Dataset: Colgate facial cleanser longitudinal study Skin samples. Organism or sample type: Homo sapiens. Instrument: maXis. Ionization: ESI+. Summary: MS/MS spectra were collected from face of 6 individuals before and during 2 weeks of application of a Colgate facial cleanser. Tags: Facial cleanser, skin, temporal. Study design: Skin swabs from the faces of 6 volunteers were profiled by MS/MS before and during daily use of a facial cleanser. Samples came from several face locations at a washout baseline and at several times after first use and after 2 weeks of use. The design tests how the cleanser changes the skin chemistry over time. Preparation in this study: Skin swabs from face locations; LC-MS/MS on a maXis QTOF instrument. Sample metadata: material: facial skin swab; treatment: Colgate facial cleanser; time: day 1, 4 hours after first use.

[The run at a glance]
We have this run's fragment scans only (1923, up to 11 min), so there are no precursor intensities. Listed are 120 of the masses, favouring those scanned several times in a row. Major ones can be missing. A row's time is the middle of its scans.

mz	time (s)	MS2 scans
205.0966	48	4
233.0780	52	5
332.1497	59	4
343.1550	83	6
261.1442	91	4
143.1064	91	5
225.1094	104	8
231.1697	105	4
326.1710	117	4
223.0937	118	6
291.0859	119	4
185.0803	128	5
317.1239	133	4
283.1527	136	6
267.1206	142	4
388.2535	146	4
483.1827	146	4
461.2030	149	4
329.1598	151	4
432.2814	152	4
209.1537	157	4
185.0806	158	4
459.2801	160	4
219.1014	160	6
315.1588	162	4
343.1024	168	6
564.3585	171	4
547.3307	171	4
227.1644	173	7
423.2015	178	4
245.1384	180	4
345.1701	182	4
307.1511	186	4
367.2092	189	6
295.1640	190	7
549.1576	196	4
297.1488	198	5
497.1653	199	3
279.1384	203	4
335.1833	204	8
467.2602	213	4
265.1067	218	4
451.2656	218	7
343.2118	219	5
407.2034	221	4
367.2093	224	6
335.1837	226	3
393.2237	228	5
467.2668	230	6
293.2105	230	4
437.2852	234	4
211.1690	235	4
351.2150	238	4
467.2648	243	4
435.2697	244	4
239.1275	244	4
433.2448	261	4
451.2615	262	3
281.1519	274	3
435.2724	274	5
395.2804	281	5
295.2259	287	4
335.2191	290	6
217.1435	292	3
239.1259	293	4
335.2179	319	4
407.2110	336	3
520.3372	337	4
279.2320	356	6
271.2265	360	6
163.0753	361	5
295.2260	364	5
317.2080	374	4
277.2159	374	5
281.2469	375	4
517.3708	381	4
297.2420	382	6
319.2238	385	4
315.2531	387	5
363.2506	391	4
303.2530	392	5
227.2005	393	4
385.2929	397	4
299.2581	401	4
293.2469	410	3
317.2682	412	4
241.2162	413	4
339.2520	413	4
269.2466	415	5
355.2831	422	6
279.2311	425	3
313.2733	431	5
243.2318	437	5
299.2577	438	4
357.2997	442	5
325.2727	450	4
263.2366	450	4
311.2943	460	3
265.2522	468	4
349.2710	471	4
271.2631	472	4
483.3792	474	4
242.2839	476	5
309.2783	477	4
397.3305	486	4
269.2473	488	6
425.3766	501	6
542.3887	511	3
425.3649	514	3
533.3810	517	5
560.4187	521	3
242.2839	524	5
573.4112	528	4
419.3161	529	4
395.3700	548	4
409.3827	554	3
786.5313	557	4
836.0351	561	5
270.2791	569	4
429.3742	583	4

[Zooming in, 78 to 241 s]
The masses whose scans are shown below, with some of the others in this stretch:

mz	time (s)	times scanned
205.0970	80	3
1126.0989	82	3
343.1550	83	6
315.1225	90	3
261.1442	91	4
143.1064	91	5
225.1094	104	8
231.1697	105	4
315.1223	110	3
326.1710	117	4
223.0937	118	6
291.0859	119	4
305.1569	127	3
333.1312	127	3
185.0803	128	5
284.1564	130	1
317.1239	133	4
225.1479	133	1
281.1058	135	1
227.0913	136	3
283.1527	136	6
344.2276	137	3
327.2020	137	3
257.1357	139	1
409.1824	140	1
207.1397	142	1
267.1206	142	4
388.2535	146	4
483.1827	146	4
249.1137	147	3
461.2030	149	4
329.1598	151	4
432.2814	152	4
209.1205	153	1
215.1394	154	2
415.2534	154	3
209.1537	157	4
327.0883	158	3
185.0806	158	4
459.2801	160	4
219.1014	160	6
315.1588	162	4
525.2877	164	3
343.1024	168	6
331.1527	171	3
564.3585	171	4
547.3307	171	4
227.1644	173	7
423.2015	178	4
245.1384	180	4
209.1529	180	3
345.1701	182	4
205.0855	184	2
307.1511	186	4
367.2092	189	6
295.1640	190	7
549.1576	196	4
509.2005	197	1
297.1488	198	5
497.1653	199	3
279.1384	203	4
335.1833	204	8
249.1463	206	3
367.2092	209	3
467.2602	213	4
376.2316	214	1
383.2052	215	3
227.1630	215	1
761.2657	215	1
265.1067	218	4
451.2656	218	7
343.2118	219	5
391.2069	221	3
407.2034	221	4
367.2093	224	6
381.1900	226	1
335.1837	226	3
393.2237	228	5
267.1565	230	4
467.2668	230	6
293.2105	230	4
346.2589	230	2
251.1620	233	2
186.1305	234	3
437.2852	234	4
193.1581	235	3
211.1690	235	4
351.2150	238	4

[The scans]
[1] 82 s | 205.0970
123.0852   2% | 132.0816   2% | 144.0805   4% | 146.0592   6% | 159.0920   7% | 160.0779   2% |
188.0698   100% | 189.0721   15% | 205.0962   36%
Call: Composition C11H13N2O2+; not identified further.
Peak formulas, by exact mass: 144.0805 C10H10N+ loss of CH3NO2; 146.0592 C9H8NO+ loss of C2H5NO; 159.0920 C10H11N2+ loss of CH2O2; 188.0698 C11H10NO2+ loss of NH3; 205.0962 C11H13N2O2+ precursor

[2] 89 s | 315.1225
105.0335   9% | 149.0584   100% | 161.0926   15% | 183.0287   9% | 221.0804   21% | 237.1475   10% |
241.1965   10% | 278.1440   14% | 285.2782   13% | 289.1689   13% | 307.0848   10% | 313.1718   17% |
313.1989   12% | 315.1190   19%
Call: C18H19O5+; most likely C18H18O5 as [M+H]+. No structure assigned.
Peak formulas, by exact mass: 105.0335 C7H5O+; 149.0584 C9H9O2+; 183.0287 C8H7O5+; 221.0804 C12H13O4+ loss of C6H6O; 315.1190 C18H19O5+ precursor
Possible structures for C18H18O5 [M+H]+ (probability): Diethylene glycol dibenzoate, O=C(OCCOCCOC(=O)c1ccccc1)c1ccccc1 (0.38); something else (0.62)

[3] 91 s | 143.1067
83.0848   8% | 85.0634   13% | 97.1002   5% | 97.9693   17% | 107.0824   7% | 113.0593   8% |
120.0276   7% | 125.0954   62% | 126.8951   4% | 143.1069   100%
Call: C8H15O2+; most likely C8H14O2 as [M+H]+. No structure assigned.
Peak formulas, by exact mass: 83.0848 C6H11+ loss of C2H4O2; 85.0634 C5H9O+ loss of C3H6O; 97.1002 C7H13+ loss of CH2O2; 113.0593 C6H9O2+ loss of C2H6; 125.0954 C8H13O+ loss of H2O; 143.1069 C8H15O2+ precursor

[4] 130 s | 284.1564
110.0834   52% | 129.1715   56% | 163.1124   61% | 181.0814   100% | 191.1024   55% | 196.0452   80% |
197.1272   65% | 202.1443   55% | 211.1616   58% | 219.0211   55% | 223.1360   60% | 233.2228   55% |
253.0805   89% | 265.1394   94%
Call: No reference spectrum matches. No confident formula.

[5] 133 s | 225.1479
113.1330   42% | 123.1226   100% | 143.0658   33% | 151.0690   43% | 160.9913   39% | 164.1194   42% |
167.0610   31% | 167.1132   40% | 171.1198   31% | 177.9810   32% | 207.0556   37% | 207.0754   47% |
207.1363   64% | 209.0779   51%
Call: Tentative composition C13H21O3+. Some main peaks are unassigned, so the spectrum may be mixed.

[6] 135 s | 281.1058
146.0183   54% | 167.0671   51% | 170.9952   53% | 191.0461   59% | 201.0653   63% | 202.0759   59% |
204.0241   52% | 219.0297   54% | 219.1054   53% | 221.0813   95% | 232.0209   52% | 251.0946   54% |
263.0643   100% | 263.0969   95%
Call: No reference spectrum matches. No confident formula. Mass differences fit H2O to 263.0969, CH2O to 251.0946.

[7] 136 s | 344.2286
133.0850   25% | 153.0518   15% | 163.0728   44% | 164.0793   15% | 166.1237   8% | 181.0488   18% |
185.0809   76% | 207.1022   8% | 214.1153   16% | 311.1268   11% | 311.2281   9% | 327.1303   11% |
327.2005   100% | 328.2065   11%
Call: Tentatively heptaethylene glycol, OCCOCCOCCOCCOCCOCCOCCO (C14H30O8, [M+NH4]+). This scan alone may not settle the call.
Peak formulas, by exact mass: 133.0850 C6H13O3+; 166.1237 C10H16NO+; 185.0809 C9H13O4+; 327.2005 C14H31O8+ loss of NH3
Possible structures for C14H30O8 [M+NH4]+ (probability): heptaethylene glycol, OCCOCCOCCOCCOCCOCCOCCO (0.57); something else (0.43)

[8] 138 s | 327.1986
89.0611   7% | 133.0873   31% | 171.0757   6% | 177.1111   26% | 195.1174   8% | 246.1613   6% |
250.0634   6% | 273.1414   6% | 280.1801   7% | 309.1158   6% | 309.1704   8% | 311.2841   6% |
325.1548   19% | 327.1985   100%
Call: Comes out with scan 7, and together they fit one molecule, C14H30O8, as [M+NH4]+ there and [M+H]+ here. The ion is then C14H31O8+.

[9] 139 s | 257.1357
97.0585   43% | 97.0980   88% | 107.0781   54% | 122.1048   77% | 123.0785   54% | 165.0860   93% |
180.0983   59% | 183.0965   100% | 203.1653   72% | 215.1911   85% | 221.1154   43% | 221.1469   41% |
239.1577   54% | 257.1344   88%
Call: Tentative composition C13H21O5+. This scan alone may not settle the call. Some main peaks are unassigned, so the spectrum may be mixed.

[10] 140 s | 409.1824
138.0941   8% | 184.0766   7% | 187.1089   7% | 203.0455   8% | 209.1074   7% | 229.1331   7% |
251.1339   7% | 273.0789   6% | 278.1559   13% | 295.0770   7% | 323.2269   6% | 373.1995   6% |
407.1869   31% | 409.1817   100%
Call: Tentative composition C16H34KO9+. Another ion of the same compound would help confirm this.

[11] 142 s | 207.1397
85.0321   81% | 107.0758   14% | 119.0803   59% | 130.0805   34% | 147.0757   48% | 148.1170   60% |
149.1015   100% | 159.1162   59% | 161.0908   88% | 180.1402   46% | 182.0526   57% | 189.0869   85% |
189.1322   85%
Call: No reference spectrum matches. No confident formula.

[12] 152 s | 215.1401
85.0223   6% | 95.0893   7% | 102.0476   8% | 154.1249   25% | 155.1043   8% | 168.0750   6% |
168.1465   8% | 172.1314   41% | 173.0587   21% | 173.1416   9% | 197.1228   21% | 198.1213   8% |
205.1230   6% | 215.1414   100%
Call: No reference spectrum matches. No confident formula.

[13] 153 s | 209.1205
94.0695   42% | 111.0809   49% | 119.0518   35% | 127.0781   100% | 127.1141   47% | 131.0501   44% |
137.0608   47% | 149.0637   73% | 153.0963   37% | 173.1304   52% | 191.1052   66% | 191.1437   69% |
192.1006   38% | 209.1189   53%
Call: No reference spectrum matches. No confident formula.

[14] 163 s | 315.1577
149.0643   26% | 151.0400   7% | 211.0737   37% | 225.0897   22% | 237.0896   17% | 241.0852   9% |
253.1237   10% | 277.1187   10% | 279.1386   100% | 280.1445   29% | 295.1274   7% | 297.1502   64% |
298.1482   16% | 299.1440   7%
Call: C19H23O4+; most likely C19H22O4 as [M+H]+. No structure assigned.
Peak formulas, by exact mass: 151.0400 C8H7O3+; 211.0737 C14H11O2+; 225.0897 C15H13O2+ loss of C4H10O2; 237.0896 C16H13O2+; 241.0852 C15H13O3+ loss of C4H10O; 253.1237 C17H17O2+ loss of C2H6O2; 279.1386 C19H19O2+ loss of 2 H2O; 297.1502 C19H21O3+ loss of H2O
Possible structures for C19H22O4 [M+H]+ (probability): Oc1ccc2cc1Oc1ccc(cc1)CCC(O)CC(O)CC2 (0.16); Oc1ccc2cc1Oc1ccc(cc1)CCCCC(O)C(O)C2 (in silico) (0.04); Oc1ccc2cc1Oc1ccc(cc1)C(O)CCCC(O)CC2 (0.04); Oc1ccc2cc1Oc1ccc(cc1)C(O)CC(O)CCCC2 (0.03); something else (0.73)

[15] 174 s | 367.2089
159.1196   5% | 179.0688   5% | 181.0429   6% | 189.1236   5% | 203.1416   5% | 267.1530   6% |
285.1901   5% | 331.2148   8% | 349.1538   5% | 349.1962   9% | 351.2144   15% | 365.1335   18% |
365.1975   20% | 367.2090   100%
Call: Tentative composition C18H32NaO6+. This scan alone may not settle the call.

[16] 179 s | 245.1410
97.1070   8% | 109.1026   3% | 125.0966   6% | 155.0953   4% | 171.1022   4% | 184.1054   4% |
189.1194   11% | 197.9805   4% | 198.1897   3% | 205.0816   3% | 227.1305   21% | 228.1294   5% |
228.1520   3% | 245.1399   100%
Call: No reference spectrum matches. No confident formula. Mass differences fit H2O to 227.1305.

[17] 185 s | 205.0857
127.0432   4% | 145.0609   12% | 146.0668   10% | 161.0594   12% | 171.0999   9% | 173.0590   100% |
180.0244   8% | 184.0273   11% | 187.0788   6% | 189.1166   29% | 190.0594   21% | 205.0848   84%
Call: Composition C12H13O3+; not identified further.
Peak formulas, by exact mass: 161.0594 C10H9O2+ loss of C2H4O; 173.0590 C11H9O2+ loss of CH4O; 205.0848 C12H13O3+ precursor

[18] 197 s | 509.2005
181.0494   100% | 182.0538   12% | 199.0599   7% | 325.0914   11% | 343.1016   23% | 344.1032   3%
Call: C25H33O11+; most likely C25H32O11 as [M+H]+. No structure assigned. Class: Tannins.
Peak formulas, by exact mass: 181.0494 C9H9O4+; 199.0599 C9H11O5+; 325.0914 C15H17O8+; 343.1016 C15H19O9+

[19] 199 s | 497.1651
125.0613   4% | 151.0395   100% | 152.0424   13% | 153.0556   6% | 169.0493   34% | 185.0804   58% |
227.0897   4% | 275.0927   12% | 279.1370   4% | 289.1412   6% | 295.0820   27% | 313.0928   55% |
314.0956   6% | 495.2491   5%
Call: C23H29O12+; most likely C23H28O12 as [M+H]+. No structure assigned.
Peak formulas, by exact mass: 151.0395 C8H7O3+; 153.0556 C8H9O3+; 169.0493 C8H9O4+; 185.0804 C9H13O4+; 275.0927 C15H15O5+; 289.1412 C17H21O4+; 295.0820 C14H15O7+; 313.0928 C14H17O8+
Possible structures for C23H28O12 [M+H]+ (probability): COc1cc(C(=O)OCC2OC(Oc3cc(OC)c(OC)c(OC)c3)C(O)C(O)C2O)ccc1O (0.44); something else (0.56)

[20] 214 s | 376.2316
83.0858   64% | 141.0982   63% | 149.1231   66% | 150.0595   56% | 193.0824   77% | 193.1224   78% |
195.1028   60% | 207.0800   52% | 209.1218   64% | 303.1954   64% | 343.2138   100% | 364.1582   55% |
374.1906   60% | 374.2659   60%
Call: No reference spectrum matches. No confident formula. By mass alone: 83.0858 C6H11+.

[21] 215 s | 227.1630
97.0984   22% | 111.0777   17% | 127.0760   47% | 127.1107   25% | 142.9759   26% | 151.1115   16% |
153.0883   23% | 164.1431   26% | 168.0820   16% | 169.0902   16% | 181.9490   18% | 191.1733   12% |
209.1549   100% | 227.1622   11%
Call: Composition C13H23O3+; not identified further. This scan alone may not settle the call.
Peak formulas, by exact mass: 127.0760 C7H11O2+; 127.1107 C8H15O+; 151.1115 C10H15O+ loss of C3H8O2; 209.1549 C13H21O2+ loss of H2O; 227.1622 C13H23O3+ precursor
Possible structures for C13H22O3 [M+H]+ (probability): CC12CCC(O)C(C)(C)C13CCC(C2)OO3 (0.10); something else (0.90)

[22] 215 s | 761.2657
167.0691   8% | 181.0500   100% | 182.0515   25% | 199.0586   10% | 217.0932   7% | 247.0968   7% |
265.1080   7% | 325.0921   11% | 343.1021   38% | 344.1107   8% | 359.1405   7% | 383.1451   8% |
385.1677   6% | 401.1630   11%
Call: C37H45O17+; most likely C37H44O17 as [M+H]+. No structure assigned.
Peak formulas, by exact mass: 167.0691 C9H11O3+; 181.0500 C9H9O4+; 199.0586 C9H11O5+; 247.0968 C14H15O4+; 265.1080 C14H17O5+; 325.0921 C15H17O8+; 343.1021 C15H19O9+; 359.1405 C27H19O+; 383.1451 C29H19O+; 385.1677 C15H29O11+; 401.1630 C15H29O12+
Possible structures for C37H44O17 [M+H]+ (probability): COc1cc(C(=O)OCC2OC(Oc3c(OC)cc(C4OCC5C(c6cc(OC)c(O)c(OC)c6)OCC45)cc3OC)C(O)C(O)C2O)cc(OC)c1O (in silico) (0.21); something else (0.79)

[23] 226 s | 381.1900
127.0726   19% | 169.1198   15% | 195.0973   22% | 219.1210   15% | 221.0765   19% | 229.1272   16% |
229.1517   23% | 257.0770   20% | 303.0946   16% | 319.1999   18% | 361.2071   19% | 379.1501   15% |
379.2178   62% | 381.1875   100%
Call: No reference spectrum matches. No confident formula.

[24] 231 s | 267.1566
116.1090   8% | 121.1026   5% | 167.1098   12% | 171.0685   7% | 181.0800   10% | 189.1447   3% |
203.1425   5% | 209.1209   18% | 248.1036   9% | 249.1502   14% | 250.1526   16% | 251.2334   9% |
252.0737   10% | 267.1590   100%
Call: Composition C15H23O4+; not identified further. This scan alone may not settle the call.

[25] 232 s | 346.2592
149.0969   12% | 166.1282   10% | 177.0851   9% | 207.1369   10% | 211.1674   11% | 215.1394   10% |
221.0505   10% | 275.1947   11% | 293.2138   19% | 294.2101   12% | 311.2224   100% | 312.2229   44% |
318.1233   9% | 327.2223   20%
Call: Tentative composition C18H36NO5+.
Peak formulas, by exact mass: 149.0969 C10H13O+; 211.1674 C13H23O2+; 311.2224 C18H31O4+ loss of H2O + NH3

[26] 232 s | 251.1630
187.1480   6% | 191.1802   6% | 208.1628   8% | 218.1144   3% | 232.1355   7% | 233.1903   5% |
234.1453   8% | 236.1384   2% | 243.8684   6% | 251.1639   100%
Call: Tentative composition C15H23O3+. This scan alone may not settle the call.

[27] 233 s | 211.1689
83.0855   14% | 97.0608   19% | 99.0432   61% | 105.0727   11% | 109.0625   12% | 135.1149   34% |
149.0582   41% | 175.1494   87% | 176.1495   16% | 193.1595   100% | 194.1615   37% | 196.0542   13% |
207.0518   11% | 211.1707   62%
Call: C13H23O2+; most likely C13H22O2 as [M+H]+. No structure assigned.
Peak formulas, by exact mass: 83.0855 C6H11+; 99.0432 C5H7O2+; 175.1494 C13H19+ loss of 2 H2O; 193.1595 C13H21O+ loss of H2O; 211.1707 C13H23O2+ precursor
Possible structures for C13H22O2 [M+H]+ (probability): 2,5,5,8a-tetramethyl-2,3,4,8-tetrahydrochromen-4a-ol, CC1CCC2(O)C(C)(C)C=CCC2(C)O1 (0.10); 2,6,6,10-tetramethyl-1-oxaspiro[4.5]dec-9-en-7-ol, CC1=CCC(O)C(C)(C)C12CCC(C)O2 (0.06); 5-ethyl-3-heptylideneoxolan-2-one, CCCCCCC=C1CC(CC)OC1=O (0.04); something else (0.80)

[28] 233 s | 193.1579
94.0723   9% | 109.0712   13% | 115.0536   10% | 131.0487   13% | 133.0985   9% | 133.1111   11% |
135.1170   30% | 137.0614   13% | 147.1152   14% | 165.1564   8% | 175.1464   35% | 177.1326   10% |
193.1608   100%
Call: Appears at about the same time as scan 27, and together they fit one molecule, C13H22O2, as [M+H]+ there and [M+H-H2O]+ here. From this scan alone: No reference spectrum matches. No confident formula. Mass differences fit C2H6O to 147.1152. By mass alone: 135.1170 C10H15+.

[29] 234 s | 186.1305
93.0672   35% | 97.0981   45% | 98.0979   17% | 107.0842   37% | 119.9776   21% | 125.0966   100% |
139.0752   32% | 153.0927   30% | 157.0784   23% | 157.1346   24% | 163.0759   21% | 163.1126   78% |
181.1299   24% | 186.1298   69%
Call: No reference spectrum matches. No confident formula.

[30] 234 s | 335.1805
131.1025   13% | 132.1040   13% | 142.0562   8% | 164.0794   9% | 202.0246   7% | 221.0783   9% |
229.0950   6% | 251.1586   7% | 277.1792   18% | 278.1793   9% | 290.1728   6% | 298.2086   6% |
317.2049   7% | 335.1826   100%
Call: Tentative composition C17H28NaO5+. This scan alone may not settle the call.

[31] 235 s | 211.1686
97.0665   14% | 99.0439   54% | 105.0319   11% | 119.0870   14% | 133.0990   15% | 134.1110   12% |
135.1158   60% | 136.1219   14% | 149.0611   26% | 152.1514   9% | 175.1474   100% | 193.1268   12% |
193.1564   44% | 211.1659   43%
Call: C13H23O2+; most likely C13H22O2 as [M+H]+. No structure assigned. This scan alone may not settle the call.
Peak formulas, by exact mass: 99.0439 C5H7O2+; 135.1158 C10H15+ loss of C3H8O2; 175.1474 C13H19+ loss of 2 H2O

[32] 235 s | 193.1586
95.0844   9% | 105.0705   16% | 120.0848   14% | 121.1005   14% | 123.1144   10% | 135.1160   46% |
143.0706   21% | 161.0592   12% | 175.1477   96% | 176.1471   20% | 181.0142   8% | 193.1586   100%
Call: Elutes with scan 27, and together they fit one molecule, C13H22O2, as [M+H]+ there and [M+H-H2O]+ here. That would make the ion C13H21O+.
Peak formulas, by exact mass: 95.0844 C7H11+ loss of C6H10O; 105.0705 C8H9+ loss of C5H12O; 121.1005 C9H13+ loss of C4H8O; 135.1160 C10H15+ loss of C3H6O; 175.1477 C13H19+ loss of H2O; 193.1586 C13H21O+ precursor
Possible structures for C13H20O [M+H]+ (probability): Ionone, CC(=O)C=CC1C(C)=CCCC1(C)C (0.29); pseudoionone, CC(=O)C=CC=C(C)CCC=C(C)C (0.06); 4-(4,6,6-trimethylcyclohex-3-en-1-yl)but-3-en-2-one, CC(=O)C=CC1CC=C(C)CC1(C)C (0.04); something else (0.61)

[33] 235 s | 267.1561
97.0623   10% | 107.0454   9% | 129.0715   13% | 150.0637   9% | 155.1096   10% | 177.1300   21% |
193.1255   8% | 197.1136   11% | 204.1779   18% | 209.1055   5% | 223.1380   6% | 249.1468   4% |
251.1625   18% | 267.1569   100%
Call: Tentative composition C15H23O4+. This scan alone may not settle the call.

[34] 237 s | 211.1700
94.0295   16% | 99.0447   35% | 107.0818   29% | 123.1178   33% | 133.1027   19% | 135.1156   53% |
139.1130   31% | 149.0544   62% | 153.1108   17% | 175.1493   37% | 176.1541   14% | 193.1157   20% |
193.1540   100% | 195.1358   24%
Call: Composition C13H23O2+; not identified further. This scan alone may not settle the call. Some main peaks are unassigned, so the spectrum may be mixed.

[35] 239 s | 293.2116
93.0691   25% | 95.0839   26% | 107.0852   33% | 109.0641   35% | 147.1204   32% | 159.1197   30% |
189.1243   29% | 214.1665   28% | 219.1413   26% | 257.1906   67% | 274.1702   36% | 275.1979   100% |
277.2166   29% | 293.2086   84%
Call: C18H29O3+; most likely C18H28O3 as [M+H]+. No structure assigned.

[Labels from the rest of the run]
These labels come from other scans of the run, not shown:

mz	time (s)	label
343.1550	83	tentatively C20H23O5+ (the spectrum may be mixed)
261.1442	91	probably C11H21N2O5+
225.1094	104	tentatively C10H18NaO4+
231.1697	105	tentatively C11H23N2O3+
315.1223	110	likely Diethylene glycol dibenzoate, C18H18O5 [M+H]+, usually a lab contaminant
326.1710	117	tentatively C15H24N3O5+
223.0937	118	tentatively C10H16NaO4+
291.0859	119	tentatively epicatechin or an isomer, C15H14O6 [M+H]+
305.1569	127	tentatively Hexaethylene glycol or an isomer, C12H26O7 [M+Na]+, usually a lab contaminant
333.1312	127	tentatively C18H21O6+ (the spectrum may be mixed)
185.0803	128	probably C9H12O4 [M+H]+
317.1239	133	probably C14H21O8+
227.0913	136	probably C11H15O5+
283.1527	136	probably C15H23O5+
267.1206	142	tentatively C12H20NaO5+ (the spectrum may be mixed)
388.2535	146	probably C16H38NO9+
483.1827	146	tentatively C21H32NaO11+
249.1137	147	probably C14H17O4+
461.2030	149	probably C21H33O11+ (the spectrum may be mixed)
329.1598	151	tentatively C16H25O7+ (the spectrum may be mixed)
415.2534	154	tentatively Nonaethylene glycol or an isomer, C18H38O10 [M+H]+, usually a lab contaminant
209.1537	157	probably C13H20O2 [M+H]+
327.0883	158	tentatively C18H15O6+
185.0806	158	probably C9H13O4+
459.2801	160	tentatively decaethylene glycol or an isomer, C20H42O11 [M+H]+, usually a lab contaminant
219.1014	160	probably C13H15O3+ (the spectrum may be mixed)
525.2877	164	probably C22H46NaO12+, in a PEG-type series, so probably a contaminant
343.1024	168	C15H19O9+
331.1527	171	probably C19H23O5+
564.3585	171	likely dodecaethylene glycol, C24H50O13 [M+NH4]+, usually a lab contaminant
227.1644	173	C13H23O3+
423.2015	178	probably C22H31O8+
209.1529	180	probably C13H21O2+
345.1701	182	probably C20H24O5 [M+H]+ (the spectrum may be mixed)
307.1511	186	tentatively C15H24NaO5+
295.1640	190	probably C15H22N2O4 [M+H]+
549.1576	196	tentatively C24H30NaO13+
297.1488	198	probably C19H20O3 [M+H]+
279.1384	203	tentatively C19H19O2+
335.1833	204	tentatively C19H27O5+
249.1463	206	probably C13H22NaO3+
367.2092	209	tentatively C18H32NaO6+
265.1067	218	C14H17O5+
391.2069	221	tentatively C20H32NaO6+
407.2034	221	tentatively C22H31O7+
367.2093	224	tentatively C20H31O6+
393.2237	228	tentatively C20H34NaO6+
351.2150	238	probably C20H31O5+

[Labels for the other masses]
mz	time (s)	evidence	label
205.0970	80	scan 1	C11H13N2O2+
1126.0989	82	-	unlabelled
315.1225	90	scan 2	probably C18H18O5 [M+H]+
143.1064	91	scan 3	probably C8H14O2 [M+H]+
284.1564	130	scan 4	unlabelled
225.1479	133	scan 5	tentatively C13H21O3+ (the spectrum may be mixed)
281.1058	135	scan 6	unlabelled
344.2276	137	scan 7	tentatively heptaethylene glycol, C14H30O8 [M+NH4]+, usually a lab contaminant
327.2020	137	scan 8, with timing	probably [M+H]+ of the molecule that gives 344.2276 (tentatively heptaethylene glycol), usually a lab contaminant
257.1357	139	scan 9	tentatively C13H21O5+ (the spectrum may be mixed)
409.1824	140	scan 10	tentatively C16H34KO9+
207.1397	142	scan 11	unlabelled
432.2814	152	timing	probably [M+NH4]+ of the molecule that gives 415.2534 (tentatively Nonaethylene glycol or an isomer), usually a lab contaminant
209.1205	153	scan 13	unlabelled
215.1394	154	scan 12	unlabelled
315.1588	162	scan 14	probably C19H22O4 [M+H]+
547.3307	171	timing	probably [M+H]+ of the molecule that gives 564.3585 (likely dodecaethylene glycol), usually a lab contaminant
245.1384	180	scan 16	unlabelled
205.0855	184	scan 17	C12H13O3+
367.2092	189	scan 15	tentatively C18H32NaO6+
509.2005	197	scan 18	probably C25H32O11 [M+H]+
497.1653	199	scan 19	probably C23H28O12 [M+H]+
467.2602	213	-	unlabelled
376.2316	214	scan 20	unlabelled
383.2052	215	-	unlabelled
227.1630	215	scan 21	probably C13H23O3+
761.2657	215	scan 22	probably C37H44O17 [M+H]+
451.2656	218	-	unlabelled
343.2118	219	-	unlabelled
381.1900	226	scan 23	unlabelled
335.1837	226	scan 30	tentatively C17H28NaO5+
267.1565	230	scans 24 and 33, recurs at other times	probably C15H23O4+ (perhaps background, or a peak's tail)
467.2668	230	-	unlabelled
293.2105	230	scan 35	probably C18H28O3 [M+H]+
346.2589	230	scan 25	tentatively C18H36NO5+
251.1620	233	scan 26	tentatively C15H23O3+
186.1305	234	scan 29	unlabelled
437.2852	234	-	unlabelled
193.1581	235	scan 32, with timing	probably [M+H-H2O]+ of the molecule that gives 211.1690 (C13H22O2)
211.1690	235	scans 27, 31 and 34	probably C13H22O2 [M+H]+

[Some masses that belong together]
- At 137 s, 2 masses probably come from one molecule, tentatively heptaethylene glycol (C14H30O8), usually a lab contaminant: 344.2276 [M+NH4]+ and 327.2020 [M+H]+.
- At 154 s, 2 masses probably come from one molecule, tentatively Nonaethylene glycol or an isomer (C18H38O10), usually a lab contaminant: 415.2534 [M+H]+ and 432.2814 [M+NH4]+.
- At 171 s, 2 masses probably come from one molecule, likely dodecaethylene glycol (C24H50O13), usually a lab contaminant: 564.3585 [M+NH4]+ and 547.3307 [M+H]+.
- At 235 s, 2 masses probably come from one molecule, C13H22O2: 211.1690 [M+H]+ and 193.1581 [M+H-H2O]+.